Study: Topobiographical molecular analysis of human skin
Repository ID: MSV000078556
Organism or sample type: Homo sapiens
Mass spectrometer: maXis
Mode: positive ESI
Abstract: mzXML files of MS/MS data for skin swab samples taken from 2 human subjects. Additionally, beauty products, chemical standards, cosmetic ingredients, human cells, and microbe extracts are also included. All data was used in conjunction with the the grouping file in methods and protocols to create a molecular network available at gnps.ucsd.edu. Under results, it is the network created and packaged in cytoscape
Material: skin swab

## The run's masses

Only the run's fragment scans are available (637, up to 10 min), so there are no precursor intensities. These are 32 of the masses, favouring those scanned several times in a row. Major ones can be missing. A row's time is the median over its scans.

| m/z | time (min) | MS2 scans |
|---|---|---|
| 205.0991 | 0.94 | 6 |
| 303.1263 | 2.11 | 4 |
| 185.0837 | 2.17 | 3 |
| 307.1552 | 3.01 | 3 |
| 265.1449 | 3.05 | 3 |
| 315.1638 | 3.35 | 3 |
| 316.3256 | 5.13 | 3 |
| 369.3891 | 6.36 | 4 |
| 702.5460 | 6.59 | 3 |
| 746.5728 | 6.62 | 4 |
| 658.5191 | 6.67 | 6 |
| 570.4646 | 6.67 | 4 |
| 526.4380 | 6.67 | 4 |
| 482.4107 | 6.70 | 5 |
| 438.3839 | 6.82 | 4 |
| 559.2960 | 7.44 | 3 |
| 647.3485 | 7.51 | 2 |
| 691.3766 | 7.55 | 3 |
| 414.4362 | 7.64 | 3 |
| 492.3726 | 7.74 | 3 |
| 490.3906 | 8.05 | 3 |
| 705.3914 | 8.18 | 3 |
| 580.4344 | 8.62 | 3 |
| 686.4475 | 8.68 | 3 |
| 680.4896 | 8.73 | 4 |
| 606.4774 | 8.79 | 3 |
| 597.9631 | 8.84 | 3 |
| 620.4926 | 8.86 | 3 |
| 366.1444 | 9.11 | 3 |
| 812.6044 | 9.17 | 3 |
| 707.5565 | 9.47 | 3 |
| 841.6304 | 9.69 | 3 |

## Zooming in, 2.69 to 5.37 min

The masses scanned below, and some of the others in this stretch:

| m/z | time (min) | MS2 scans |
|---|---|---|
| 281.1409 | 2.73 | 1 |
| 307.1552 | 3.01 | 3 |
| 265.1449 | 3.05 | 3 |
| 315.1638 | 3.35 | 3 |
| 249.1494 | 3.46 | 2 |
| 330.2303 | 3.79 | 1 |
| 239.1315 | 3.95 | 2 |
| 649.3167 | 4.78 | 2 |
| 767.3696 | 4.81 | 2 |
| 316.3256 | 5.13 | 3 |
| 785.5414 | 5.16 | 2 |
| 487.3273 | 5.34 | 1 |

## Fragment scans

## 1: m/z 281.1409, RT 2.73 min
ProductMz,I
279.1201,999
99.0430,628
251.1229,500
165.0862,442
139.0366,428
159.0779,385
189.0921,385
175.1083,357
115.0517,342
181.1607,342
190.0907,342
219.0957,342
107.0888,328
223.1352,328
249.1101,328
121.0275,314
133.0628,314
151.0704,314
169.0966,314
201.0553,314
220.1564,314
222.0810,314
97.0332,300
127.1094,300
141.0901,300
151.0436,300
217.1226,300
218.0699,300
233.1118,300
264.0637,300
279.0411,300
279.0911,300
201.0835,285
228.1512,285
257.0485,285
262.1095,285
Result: Best ion formula, uncertain: C15H21O5+.

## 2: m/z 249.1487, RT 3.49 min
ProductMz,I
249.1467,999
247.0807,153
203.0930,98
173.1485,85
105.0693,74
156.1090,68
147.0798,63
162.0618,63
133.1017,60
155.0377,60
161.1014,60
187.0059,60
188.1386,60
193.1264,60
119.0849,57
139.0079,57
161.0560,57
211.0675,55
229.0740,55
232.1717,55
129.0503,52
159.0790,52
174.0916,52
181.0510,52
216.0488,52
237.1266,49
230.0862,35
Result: Best ion formula, uncertain: C15H21O3+.

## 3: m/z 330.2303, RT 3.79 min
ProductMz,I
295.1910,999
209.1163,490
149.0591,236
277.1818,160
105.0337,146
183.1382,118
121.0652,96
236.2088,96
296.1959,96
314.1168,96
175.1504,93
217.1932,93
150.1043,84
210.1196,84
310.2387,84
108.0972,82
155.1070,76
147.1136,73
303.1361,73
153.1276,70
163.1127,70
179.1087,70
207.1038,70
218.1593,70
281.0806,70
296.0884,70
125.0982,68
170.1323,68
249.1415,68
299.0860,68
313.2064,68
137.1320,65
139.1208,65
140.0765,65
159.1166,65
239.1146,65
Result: Best ion formula, uncertain: C17H32NO5+. This scan alone may not settle the call.
Annotated peaks:
  105.0337 C7H5O+
  121.0652 C8H9O+
  137.1320 C10H17+
  149.0591 C9H9O2+
  153.1276 C10H17O+
  155.1070 C9H15O2+
  159.1166 C12H15+
  163.1127 C11H15O+
  183.1382 C11H19O2+
  217.1932 C16H25+
  295.1910 C17H27O4+ loss of H2O + NH3

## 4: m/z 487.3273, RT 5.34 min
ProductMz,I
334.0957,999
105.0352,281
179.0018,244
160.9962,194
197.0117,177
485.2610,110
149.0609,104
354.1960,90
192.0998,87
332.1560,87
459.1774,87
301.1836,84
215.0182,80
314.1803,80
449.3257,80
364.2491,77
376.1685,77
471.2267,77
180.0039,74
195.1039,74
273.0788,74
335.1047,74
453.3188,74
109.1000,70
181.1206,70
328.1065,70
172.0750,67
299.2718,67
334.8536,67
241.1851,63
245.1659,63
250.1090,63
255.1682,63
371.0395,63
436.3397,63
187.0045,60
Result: Best ion formula, uncertain: C24H48NaO8+. This ion alone may not settle the call. Some main peaks are unassigned, so the spectrum may be mixed.

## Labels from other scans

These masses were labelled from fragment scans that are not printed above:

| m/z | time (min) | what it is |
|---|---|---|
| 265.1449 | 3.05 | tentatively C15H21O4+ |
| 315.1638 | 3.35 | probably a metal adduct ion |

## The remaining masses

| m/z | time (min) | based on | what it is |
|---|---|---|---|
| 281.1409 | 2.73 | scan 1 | tentatively C15H21O5+ |
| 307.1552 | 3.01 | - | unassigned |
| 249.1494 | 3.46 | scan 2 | tentatively C15H21O3+ |
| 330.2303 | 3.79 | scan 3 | tentatively C17H32NO5+ |
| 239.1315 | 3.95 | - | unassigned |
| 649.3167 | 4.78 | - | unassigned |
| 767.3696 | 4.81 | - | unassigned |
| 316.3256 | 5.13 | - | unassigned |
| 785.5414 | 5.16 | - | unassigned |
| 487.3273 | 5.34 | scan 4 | tentatively C24H48NaO8+ (the spectrum may be mixed) |